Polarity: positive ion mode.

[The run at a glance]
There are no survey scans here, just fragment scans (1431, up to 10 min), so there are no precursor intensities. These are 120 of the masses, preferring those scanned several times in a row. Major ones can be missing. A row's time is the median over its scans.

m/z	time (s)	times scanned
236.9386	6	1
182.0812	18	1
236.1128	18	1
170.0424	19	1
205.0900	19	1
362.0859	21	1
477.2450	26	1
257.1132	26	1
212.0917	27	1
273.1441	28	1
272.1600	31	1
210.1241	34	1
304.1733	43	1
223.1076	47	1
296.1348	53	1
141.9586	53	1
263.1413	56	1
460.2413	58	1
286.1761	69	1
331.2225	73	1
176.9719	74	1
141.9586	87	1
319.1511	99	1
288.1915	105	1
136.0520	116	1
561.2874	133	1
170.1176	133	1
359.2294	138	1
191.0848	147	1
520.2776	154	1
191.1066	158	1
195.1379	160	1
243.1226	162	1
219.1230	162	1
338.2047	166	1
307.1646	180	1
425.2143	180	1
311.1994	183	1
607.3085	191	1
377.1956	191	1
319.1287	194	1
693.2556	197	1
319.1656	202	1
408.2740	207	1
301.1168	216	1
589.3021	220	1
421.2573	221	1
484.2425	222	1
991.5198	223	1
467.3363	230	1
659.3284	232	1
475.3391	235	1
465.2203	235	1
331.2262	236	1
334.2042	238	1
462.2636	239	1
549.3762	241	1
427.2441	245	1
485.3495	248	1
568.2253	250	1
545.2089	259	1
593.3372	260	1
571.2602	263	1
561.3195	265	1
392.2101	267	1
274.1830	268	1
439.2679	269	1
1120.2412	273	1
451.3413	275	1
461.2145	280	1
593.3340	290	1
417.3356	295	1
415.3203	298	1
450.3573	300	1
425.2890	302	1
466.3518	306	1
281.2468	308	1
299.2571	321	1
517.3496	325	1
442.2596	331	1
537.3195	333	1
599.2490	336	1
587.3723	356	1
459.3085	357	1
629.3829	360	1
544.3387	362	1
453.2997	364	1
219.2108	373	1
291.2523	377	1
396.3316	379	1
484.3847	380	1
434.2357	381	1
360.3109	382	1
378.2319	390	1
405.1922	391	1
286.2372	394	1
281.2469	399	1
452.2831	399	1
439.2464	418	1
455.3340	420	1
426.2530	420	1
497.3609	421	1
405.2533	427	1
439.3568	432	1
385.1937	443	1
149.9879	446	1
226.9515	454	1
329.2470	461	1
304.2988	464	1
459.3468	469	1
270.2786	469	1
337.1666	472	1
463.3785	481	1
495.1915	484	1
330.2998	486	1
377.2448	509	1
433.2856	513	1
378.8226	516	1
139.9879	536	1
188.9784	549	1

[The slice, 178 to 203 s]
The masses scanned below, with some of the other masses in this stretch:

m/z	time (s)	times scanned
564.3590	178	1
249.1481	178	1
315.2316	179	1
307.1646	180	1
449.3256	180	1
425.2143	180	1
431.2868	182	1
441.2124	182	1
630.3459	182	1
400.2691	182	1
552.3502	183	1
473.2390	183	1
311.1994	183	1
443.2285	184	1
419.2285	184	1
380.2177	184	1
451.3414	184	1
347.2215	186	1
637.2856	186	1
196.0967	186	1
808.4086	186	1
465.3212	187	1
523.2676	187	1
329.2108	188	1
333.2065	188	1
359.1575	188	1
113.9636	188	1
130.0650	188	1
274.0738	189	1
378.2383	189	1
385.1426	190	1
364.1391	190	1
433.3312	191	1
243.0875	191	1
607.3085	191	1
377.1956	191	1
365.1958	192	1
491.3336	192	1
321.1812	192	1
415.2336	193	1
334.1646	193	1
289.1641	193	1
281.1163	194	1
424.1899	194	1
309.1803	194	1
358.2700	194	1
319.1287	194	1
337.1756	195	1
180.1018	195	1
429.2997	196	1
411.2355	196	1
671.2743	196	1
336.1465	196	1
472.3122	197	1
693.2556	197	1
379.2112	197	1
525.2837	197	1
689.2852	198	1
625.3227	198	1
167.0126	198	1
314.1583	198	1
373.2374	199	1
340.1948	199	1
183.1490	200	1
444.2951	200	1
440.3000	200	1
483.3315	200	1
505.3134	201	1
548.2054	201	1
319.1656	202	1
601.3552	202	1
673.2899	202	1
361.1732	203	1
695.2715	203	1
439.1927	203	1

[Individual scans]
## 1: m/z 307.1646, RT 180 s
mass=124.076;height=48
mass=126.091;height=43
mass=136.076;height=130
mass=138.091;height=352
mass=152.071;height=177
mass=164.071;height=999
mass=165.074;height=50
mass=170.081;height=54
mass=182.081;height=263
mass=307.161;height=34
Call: The ion is C16H23N2O4+. (p = 0.99).
Peak assignments: 124.076 C7H10NO+; 126.091 C7H12NO+; 136.076 C8H10NO+; 138.091 C8H12NO+; 152.071 C8H10NO2+; 164.071 C9H10NO2+; 170.081 C8H12NO3+; 182.081 C9H12NO3+

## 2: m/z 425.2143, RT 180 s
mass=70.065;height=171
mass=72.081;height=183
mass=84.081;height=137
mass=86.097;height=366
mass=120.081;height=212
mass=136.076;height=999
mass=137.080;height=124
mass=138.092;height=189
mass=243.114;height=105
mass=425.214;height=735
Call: Fragments with one fitting formula: 138.092 C8H12NO+, 120.081 C8H10N+, 86.097 C5H12N+, 84.081 C5H10N+, 72.081 C4H10N+, 70.065 C4H8N+. No formula scored well. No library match.

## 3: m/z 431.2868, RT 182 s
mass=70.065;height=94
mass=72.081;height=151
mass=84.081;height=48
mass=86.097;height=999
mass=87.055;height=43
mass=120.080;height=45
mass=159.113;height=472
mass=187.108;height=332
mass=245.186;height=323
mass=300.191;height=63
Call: Likely formula C20H38N4O6 ([M+H]+, ion C20H39N4O6+). (p = 0.98). Class: Carboxylic acids and derivatives.
Peak assignments: 70.065 C4H8N+; 72.081 C4H10N+; 84.081 C5H10N+; 86.097 C5H12N+; 87.055 C3H7N2O+; 120.080 C8H10N+; 159.113 C7H15N2O2+; 187.108 C8H15N2O3+; 245.186 C12H25N2O3+; 300.191 C14H26N3O4+

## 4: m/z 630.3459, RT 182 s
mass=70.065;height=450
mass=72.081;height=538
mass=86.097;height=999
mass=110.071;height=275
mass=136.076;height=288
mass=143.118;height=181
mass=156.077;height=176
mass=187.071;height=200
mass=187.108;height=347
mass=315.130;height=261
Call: Likely formula C27H47N7O10 ([M+H]+, ion C27H48N7O10+). (p = 0.90).
Peak assignments: 70.065 C4H8N+; 72.081 C4H10N+; 86.097 C5H12N+; 110.071 C5H8N3+; 136.076 C8H10NO+; 143.118 C7H15N2O+; 156.077 C6H10N3O2+; 187.071 C7H11N2O4+; 187.108 C8H15N2O3+

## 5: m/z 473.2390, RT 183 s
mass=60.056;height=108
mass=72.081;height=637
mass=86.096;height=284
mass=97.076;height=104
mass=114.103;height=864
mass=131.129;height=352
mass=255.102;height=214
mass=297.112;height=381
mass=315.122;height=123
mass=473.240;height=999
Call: Likely formula C24H32N4O6 ([M+H]+, ion C24H33N4O6+). (p = 0.93).
Peak assignments: 72.081 C4H10N+; 86.096 C5H12N+; 97.076 C5H9N2+; 114.103 C5H12N3+; 131.129 C5H15N4+; 255.102 C16H15O3+; 297.112 C18H17O4+; 315.122 C18H19O5+; 473.240 precursor

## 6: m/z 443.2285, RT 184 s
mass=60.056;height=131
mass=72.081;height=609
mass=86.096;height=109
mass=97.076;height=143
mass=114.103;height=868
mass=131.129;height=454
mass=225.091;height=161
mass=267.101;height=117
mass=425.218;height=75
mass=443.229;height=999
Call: Likely formula C23H30N4O5 ([M+H]+, ion C23H31N4O5+). (p = 0.99).
Peak assignments: 72.081 C4H10N+; 86.096 C5H12N+; 97.076 C5H9N2+; 114.103 C5H12N3+; 131.129 C5H15N4+; 225.091 C15H13O2+; 267.101 C17H15O3+; 425.218 C23H29N4O4+ (H2O lost); 443.229 precursor

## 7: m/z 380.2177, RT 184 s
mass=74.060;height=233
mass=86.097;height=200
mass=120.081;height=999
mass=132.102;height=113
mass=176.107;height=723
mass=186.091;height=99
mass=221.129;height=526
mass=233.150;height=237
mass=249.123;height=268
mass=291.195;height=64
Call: Likely formula C19H29N3O5 ([M+H]+, ion C19H30N3O5+). (p = 0.98).
Peak assignments: 74.060 C3H8NO+; 86.097 C5H12N+; 120.081 C8H10N+; 132.102 C6H14NO2+; 176.107 C11H14NO+; 186.091 C12H12NO+; 221.129 C12H17N2O2+; 233.150 C10H21N2O4+; 249.123 C13H17N2O3+; 291.195 C18H27O3+ (CH3N3O2 lost)

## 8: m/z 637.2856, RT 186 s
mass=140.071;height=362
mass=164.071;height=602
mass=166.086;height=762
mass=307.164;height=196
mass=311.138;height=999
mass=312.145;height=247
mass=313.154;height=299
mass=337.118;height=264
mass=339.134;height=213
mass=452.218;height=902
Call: Likely formula C33H40N4O9 ([M+H]+, ion C33H41N4O9+). (p = 0.91). Class: Tetrapyrroles and derivatives.
Peak assignments: 140.071 C7H10NO2+; 164.071 C9H10NO2+; 166.086 C9H12NO2+; 307.164 C16H23N2O4+; 311.138 C18H19N2O3+; 313.154 C18H21N2O3+; 337.118 C19H17N2O4+; 339.134 C19H19N2O4+; 452.218 C25H30N3O5+
Structure candidates for C33H40N4O9 [M+H]+, most likely first: CC1=C(CCC(=O)O)C(=Cc2[nH]c(CC3NC(=O)C(C(O)CO)=C3C)c(C)c2CCC(=O)O)N=C1C=C1NC(=O)C(C)=C1CCO (in silico) (0.06); Cc1c(C=O)[nH]c(Cc2[nH]c3c(c2C)C(=O)C(C(=O)O)C3c2[nH]c(CC3NC(=O)C(CO)C3C)c(C)c2CCC(=O)O)c1CCO (in silico) (0.05); other (0.89)

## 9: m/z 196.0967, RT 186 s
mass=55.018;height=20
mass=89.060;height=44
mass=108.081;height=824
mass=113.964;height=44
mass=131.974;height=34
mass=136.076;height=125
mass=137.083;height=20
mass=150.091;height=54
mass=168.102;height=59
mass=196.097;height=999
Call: Likely formula C10H13NO3 ([M+H]+, ion C10H14NO3+). (p = 0.92).
Peak assignments: 89.060 C4H9O2+; 108.081 C7H10N+ (C3H4O3 lost); 136.076 C8H10NO+ (C2H4O2 lost); 150.091 C9H12NO+ (CH2O2 lost); 168.102 C9H14NO2+ (CO lost); 196.097 precursor
Structure candidates for C10H13NO3 [M+H]+, most likely first: 3-(5-formyl-2,4-dimethyl-1H-pyrrol-3-yl)propanoic acid, Cc1[nH]c(C=O)c(C)c1CCC(=O)O (0.47); 3-(2-formyl-4,5-dimethyl-1H-pyrrol-3-yl)propanoic acid, Cc1[nH]c(C=O)c(CCC(=O)O)c1C (0.04); 3-(4-ethyl-5-formyl-1H-pyrrol-3-yl)propanoic acid, CCc1c(CCC(=O)O)c[nH]c1C=O (0.03); 3-(3-formyl-2,4-dimethylpyrrol-1-yl)propanoic acid, Cc1cn(CCC(=O)O)c(C)c1C=O (0.03); other (0.43)

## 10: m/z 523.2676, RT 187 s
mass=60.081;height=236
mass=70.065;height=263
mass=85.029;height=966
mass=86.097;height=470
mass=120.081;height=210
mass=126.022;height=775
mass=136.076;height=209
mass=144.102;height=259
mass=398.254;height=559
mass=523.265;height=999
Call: Fragments with one fitting formula: 144.102 C7H14NO2+, 120.081 C8H10N+, 86.097 C5H12N+, 85.029 C4H5O2+, 70.065 C4H8N+, 60.081 C3H10N+. No formula scored well. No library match.

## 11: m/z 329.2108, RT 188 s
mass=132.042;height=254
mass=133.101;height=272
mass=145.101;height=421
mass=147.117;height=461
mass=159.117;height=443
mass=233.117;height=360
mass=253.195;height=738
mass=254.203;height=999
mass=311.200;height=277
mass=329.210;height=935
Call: The ion is C21H29O3+. (p = 1.00). Class: Steroids and steroid derivatives.
Peak assignments: 133.101 C10H13+; 145.101 C11H13+; 147.117 C11H15+; 159.117 C12H15+; 233.117 C14H17O3+ (C7H12 lost); 253.195 C19H25+ (C2H4O3 lost); 254.203 C19H26+•; 311.200 C21H27O2+ (H2O lost); 329.210 precursor

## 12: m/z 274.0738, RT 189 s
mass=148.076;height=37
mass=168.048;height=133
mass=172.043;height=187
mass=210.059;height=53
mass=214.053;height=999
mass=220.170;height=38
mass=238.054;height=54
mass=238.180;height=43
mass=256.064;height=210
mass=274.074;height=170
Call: Likely formula C11H15NO5S ([M+H]+, ion C11H16NO5S+). (p = 0.77).
Peak assignments: 168.048 C8H10NOS+; 172.043 C7H10NO2S+; 210.059 C10H12NO2S+ (CH2O2 + H2O lost); 214.053 C9H12NO3S+ (C2H4O2 lost); 238.054 C11H12NO3S+ (2 H2O lost); 256.064 C11H14NO4S+ (H2O lost); 274.074 precursor

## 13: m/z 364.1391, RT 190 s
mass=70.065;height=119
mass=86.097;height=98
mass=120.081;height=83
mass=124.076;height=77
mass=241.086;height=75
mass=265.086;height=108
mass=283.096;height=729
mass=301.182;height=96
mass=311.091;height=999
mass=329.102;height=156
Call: Likely formula C18H18O7 ([M+NH4]+, ion C18H22NO7+). (p = 0.94).
Peak assignments: 241.086 C15H13O3+; 265.086 C17H13O3+; 283.096 C17H15O4+; 311.091 C18H15O5+ (2 H2O + NH3 lost); 329.102 C18H17O6+ (H2O + NH3 lost)

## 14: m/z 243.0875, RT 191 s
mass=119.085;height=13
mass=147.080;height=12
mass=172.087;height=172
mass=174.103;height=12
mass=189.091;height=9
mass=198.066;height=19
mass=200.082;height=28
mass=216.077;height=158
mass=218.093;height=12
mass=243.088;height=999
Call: Level 2: lumichrome | C12H10N4O2 | [M+H]+ | Cc1cc2nc3nc(O)nc(O)c3nc2cc1C. Compound class: Organoheterocyclic compounds > Pteridines and derivatives.
Peak assignments: 172.087 C10H10N3+ (C2HNO2 lost); 198.066 C11H8N3O+ (CH3NO lost); 200.082 C11H10N3O+ (HNCO lost); 216.077 C11H10N3O2+ (HCN lost); 243.088 precursor

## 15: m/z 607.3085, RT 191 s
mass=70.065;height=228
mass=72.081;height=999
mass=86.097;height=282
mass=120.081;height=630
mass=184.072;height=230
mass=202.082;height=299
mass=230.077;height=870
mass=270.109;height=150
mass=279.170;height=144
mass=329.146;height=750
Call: Likely formula C28H42N6O9 ([M+H]+, ion C28H43N6O9+). (p = 1.00).
Peak assignments: 70.065 C4H8N+; 72.081 C4H10N+; 86.097 C5H12N+; 120.081 C8H10N+; 184.072 C7H10N3O3+; 202.082 C7H12N3O4+; 230.077 C8H12N3O5+; 270.109 C11H16N3O5+; 279.170 C15H23N2O3+; 329.146 C13H21N4O6+

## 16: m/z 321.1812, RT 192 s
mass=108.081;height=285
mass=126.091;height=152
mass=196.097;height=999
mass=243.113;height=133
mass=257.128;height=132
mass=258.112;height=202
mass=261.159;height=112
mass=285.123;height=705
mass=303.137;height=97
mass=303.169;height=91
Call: Best ion formula, uncertain: C17H25N2O4+. A better scan would help confirm this. (p = 0.75).
Peak assignments: 108.081 C7H10N+; 126.091 C7H12NO+; 196.097 C10H14NO3+; 243.113 C14H15N2O2+; 257.128 C15H17N2O2+; 258.112 C15H16NO3+; 261.159 C15H21N2O2+ (C2H4O2 lost)

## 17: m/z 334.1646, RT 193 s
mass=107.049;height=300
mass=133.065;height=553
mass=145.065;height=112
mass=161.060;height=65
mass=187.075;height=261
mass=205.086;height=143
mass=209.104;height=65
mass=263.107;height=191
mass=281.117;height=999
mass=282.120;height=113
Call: Likely formula C18H20O5 ([M+NH4]+, ion C18H24NO5+). (p = 0.95).
Peak assignments: 107.049 C7H7O+; 133.065 C9H9O+; 145.065 C10H9O+; 161.060 C10H9O2+; 187.075 C12H11O2+; 205.086 C12H13O3+; 263.107 C18H15O2+; 281.117 C18H17O3+ (2 H2O + NH3 lost)

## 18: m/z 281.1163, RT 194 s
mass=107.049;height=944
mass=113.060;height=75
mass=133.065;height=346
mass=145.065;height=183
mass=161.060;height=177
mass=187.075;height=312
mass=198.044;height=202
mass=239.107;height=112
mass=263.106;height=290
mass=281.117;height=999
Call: Appears at about the same time as scan 17, and the two masses fit one molecule, C18H20O5, as [M+NH4]+ there and [M+H-2H2O]+ here. So this ion is probably C18H17O3+.
Peak assignments: 107.049 C7H7O+; 113.060 C6H9O2+; 133.065 C9H9O+; 145.065 C10H9O+; 161.060 C10H9O2+; 187.075 C12H11O2+ (C6H6O lost); 239.107 C16H15O2+ (C2H2O lost); 263.106 C18H15O2+ (H2O lost); 281.117 precursor
Structure candidates, most likely first: Enterolactone, O=C1OCC(Cc2cccc(O)c2)C1Cc1cccc(O)c1 as [M+H-H2O]+ (0.24); O=CC(=Cc1ccc(O)cc1)CC=Cc1ccc(O)cc1 as [M+H]+ (0.09); other (0.67)

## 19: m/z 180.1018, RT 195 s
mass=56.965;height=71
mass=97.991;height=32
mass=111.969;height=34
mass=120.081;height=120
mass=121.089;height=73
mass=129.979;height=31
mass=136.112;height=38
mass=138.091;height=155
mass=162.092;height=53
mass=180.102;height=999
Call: The ion is C10H14NO2+. (p = 0.99).
Peak assignments: 120.081 C8H10N+ (C2H4O2 lost); 121.089 C8H11N+•; 136.112 C9H14N+ (CO2 lost); 138.091 C8H12NO+ (C2H2O lost); 162.092 C10H12NO+ (H2O lost); 180.102 precursor

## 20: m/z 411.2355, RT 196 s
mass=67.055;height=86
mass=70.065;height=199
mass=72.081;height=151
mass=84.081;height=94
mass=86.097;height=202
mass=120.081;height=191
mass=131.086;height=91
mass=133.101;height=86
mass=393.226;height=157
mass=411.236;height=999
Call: Losses from the precursor: H2O to 393.226. Fragments with one fitting formula: 133.101 C10H13+, 131.086 C10H11+, 120.081 C8H10N+, 86.097 C5H12N+, 84.081 C5H10N+, 72.081 C4H10N+, 70.065 C4H8N+, 67.055 C5H7+. No formula scored well. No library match.

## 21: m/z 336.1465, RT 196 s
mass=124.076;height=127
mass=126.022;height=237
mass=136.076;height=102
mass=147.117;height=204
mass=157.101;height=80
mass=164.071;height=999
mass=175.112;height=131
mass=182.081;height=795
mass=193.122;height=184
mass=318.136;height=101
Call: Best ion formula, uncertain: C14H26NO6S+. (p = 0.53).
Peak assignments: 124.076 C7H10NO+; 126.022 C2H8NO3S+; 136.076 C8H10NO+; 147.117 C11H15+; 157.101 C12H13+; 164.071 C9H10NO2+; 175.112 C12H15O+; 182.081 C9H12NO3+; 193.122 C12H17O2+; 318.136 C14H24NO5S+ (H2O lost)

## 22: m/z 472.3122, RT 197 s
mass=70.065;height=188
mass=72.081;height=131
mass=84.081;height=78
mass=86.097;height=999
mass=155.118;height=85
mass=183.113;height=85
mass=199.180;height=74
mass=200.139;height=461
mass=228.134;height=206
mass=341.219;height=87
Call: Likely formula C22H41N5O6 ([M+H]+, ion C22H42N5O6+). (p = 0.90).
Peak assignments: 70.065 C4H8N+; 72.081 C4H10N+; 84.081 C5H10N+; 86.097 C5H12N+; 155.118 C8H15N2O+; 183.113 C9H15N2O2+; 199.180 C11H23N2O+; 200.139 C9H18N3O2+; 228.134 C10H18N3O3+; 341.219 C16H29N4O4+

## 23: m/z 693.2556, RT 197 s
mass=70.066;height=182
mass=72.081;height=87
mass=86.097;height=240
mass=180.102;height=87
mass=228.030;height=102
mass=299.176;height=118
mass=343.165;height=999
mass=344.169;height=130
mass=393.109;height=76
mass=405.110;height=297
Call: Fragments with one fitting formula: 86.097 C5H12N+, 72.081 C4H10N+, 70.066 C4H8N+. Candidate ion formulas, none certain: C25H45N2O20+, score 0.34. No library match.

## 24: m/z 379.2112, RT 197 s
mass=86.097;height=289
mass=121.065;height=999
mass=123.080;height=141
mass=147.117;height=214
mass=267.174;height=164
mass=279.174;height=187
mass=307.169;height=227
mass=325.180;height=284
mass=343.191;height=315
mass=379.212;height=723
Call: Losses from the precursor: 2 H2O to 343.191, 3 H2O to 325.180. Fragments with one fitting formula: 147.117 C11H15+, 86.097 C5H12N+. Candidate ion formulas, none certain: C22H27N4O2+, score 0.09. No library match.

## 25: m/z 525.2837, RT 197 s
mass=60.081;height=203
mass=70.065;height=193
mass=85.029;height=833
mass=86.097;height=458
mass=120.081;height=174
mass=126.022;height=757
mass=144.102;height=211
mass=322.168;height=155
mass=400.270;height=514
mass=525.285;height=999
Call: Fragments with one fitting formula: 144.102 C7H14NO2+, 120.081 C8H10N+, 86.097 C5H12N+, 85.029 C4H5O2+, 70.065 C4H8N+, 60.081 C3H10N+. No formula scored well. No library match.

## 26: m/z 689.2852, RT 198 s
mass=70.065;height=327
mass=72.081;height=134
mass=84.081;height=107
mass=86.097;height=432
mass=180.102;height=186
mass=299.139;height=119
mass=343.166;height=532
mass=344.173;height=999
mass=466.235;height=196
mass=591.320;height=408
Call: Fragments with one fitting formula: 86.097 C5H12N+, 84.081 C5H10N+, 72.081 C4H10N+, 70.065 C4H8N+. No formula scored well. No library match.

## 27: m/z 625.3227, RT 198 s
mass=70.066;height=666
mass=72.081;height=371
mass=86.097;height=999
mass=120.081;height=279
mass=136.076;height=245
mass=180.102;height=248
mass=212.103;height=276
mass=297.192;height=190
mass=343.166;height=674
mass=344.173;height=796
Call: Fragments with one fitting formula: 136.076 C8H10NO+, 120.081 C8H10N+, 86.097 C5H12N+, 72.081 C4H10N+, 70.066 C4H8N+. No formula scored well. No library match.

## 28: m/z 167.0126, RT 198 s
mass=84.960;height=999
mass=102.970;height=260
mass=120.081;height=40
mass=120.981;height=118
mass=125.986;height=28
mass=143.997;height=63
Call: Likely inorganic or metal-containing ion. (p = 0.80)

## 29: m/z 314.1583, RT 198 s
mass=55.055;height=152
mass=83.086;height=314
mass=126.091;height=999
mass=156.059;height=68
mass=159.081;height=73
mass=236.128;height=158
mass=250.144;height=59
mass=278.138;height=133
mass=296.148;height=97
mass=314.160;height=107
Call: Best ion formula, uncertain: C15H24NO6+. A better scan would help confirm this. (p = 0.88).
Peak assignments: 55.055 C4H7+; 83.086 C6H11+; 126.091 C7H12NO+; 159.081 C11H11O+; 236.128 C13H18NO3+ (C2H6O3 lost); 250.144 C14H20NO3+ (CH2O2 + H2O lost); 278.138 C15H20NO4+ (2 H2O lost); 296.148 C15H22NO5+ (H2O lost); 314.160 precursor

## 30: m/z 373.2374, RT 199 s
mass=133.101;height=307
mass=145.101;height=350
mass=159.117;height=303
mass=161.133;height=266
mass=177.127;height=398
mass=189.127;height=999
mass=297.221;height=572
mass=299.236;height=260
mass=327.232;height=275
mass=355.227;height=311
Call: The ion is C23H33O4+. (p = 1.00). Class: Steroids and steroid derivatives.
Peak assignments: 133.101 C10H13+; 145.101 C11H13+; 159.117 C12H15+; 161.133 C12H17+; 177.127 C12H17O+; 189.127 C13H17O+; 297.221 C21H29O+ (C2H4O3 lost); 299.236 C21H31O+ (C2H2O3 lost); 327.232 C22H31O2+ (CH2O2 lost); 355.227 C23H31O3+ (H2O lost)

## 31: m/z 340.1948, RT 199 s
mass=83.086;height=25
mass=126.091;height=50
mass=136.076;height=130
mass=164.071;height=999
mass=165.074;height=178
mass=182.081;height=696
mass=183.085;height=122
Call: Fragments with one fitting formula: 126.091 C7H12NO+. Candidate ion formulas, none certain: C18H30NO3S+, score 0.28; C14H30NO8+, score 0.09. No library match.

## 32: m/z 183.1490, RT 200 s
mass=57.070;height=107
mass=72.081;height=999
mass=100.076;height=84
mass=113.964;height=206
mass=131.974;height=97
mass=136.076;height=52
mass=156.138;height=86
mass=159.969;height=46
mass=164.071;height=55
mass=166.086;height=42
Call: Likely formula C10H18N2O ([M+H]+, ion C10H19N2O+). (p = 0.96).
Peak assignments: 57.070 C4H9+; 72.081 C4H10N+; 100.076 C5H10NO+ (C5H9N lost); 156.138 C9H18NO+ (HCN lost)

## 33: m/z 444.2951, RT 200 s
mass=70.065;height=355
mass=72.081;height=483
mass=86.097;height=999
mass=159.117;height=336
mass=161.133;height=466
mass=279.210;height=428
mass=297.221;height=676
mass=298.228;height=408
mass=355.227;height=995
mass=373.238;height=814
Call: Best ion formula, uncertain: C23H42NO7+. (p = 0.53).
Peak assignments: 159.117 C12H15+; 161.133 C12H17+; 279.210 C21H27+; 297.221 C21H29O+; 298.228 C21H30O+•; 355.227 C23H31O3+; 373.238 C23H33O4+

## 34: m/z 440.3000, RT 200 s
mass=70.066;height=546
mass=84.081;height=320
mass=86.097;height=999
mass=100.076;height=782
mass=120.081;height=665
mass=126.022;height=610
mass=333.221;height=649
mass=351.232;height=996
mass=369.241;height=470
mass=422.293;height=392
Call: Best ion formula, uncertain: C24H42NO6+. (p = 0.59).
Peak assignments: 351.232 C24H31O2+; 369.241 C24H33O3+

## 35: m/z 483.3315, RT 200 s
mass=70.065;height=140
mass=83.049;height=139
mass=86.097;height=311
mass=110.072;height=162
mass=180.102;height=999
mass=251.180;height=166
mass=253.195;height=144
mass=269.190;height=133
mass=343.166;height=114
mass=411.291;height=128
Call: Fragments with one fitting formula: 86.097 C5H12N+, 83.049 C5H7O+, 70.065 C4H8N+. No formula scored well. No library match.

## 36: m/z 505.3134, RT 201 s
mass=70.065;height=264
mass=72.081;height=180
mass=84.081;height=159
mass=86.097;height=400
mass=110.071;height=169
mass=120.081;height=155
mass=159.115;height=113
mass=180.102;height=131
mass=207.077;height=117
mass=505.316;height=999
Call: Fragments with one fitting formula: 120.081 C8H10N+, 110.071 C5H8N3+, 86.097 C5H12N+, 84.081 C5H10N+, 72.081 C4H10N+, 70.065 C4H8N+. No formula scored well. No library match.

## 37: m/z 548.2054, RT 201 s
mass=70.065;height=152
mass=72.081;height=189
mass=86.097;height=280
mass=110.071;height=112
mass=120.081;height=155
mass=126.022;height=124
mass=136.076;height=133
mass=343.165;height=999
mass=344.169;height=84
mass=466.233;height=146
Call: Fragments with one fitting formula: 120.081 C8H10N+, 86.097 C5H12N+, 72.081 C4H10N+, 70.065 C4H8N+. Candidate ion formulas, none certain: C26H34N3O8S+, score 0.10. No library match.

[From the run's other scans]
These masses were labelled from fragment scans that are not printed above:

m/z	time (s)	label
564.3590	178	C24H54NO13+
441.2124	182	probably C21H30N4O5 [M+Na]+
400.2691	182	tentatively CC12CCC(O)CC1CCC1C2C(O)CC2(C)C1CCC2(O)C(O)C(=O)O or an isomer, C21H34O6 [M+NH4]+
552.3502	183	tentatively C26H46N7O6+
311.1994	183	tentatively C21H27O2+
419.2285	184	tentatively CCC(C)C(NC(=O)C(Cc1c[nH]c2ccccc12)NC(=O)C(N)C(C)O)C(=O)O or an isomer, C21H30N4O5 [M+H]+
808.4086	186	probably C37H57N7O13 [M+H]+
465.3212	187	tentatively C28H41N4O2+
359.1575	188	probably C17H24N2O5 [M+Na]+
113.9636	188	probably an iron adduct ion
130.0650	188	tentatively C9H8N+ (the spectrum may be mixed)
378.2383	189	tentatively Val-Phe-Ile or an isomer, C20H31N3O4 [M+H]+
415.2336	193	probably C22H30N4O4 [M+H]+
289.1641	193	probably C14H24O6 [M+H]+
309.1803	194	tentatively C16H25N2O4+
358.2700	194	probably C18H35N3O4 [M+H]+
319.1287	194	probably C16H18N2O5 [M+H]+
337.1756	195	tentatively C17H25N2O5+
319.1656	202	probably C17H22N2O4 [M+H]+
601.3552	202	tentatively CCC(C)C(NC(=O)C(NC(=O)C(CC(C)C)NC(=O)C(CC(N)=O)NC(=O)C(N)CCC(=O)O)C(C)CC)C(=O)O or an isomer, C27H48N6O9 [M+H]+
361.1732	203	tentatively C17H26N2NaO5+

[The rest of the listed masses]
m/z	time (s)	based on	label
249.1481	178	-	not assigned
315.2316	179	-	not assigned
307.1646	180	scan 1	C16H23N2O4+
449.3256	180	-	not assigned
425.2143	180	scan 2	not assigned
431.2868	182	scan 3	probably C20H38N4O6 [M+H]+
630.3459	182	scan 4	probably C27H47N7O10 [M+H]+
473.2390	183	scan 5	probably C24H32N4O6 [M+H]+
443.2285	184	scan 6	probably C23H30N4O5 [M+H]+
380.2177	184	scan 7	probably C19H29N3O5 [M+H]+
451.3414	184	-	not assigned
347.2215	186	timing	probably [M+H-2H2O]+ of the molecule that gives 400.2691 (C21H34O6)
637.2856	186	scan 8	probably C33H40N4O9 [M+H]+
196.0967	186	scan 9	probably C10H13NO3 [M+H]+
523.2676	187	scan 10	not assigned
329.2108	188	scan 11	C21H29O3+
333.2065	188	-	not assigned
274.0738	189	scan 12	probably C11H15NO5S [M+H]+
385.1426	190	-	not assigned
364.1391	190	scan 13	probably C18H18O7 [M+NH4]+
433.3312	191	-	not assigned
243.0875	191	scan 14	putatively lumichrome, C12H10N4O2 [M+H]+
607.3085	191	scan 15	probably C28H42N6O9 [M+H]+
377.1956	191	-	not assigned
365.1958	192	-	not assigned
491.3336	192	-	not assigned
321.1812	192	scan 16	tentatively C17H25N2O4+
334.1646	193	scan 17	probably C18H20O5 [M+NH4]+
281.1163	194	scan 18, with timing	probably [M+H-2H2O]+ of the molecule that gives 334.1646 (C18H20O5)
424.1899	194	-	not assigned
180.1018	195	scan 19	C10H14NO2+
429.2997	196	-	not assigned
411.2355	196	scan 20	not assigned
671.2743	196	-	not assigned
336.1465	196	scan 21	tentatively C14H26NO6S+
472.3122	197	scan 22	probably C22H41N5O6 [M+H]+
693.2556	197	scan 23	not assigned
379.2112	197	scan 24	not assigned
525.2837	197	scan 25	not assigned
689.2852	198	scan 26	not assigned
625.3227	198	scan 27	not assigned
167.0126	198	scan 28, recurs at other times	probably an inorganic or metal-containing ion (perhaps background, or a peak's tail)
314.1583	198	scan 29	tentatively C15H24NO6+
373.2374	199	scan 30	C23H33O4+
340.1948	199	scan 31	not assigned
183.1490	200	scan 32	probably C10H18N2O [M+H]+
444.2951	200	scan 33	tentatively C23H42NO7+
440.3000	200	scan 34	tentatively C24H42NO6+
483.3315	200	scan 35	not assigned
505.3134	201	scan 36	not assigned
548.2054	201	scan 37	not assigned
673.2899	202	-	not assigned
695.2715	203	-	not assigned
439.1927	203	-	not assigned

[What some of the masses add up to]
- At 182 s, 2 masses probably come from one molecule, tentatively CC12CCC(O)CC1CCC1C2C(O)CC2(C)C1CCC2(O)C(O)C(=O)O or an isomer (C21H34O6): 400.2691 [M+NH4]+ and 347.2215 [M+H-2H2O]+.
- At 193 s, 2 masses probably come from one molecule, C18H20O5: 334.1646 [M+NH4]+ and 281.1163 [M+H-2H2O]+.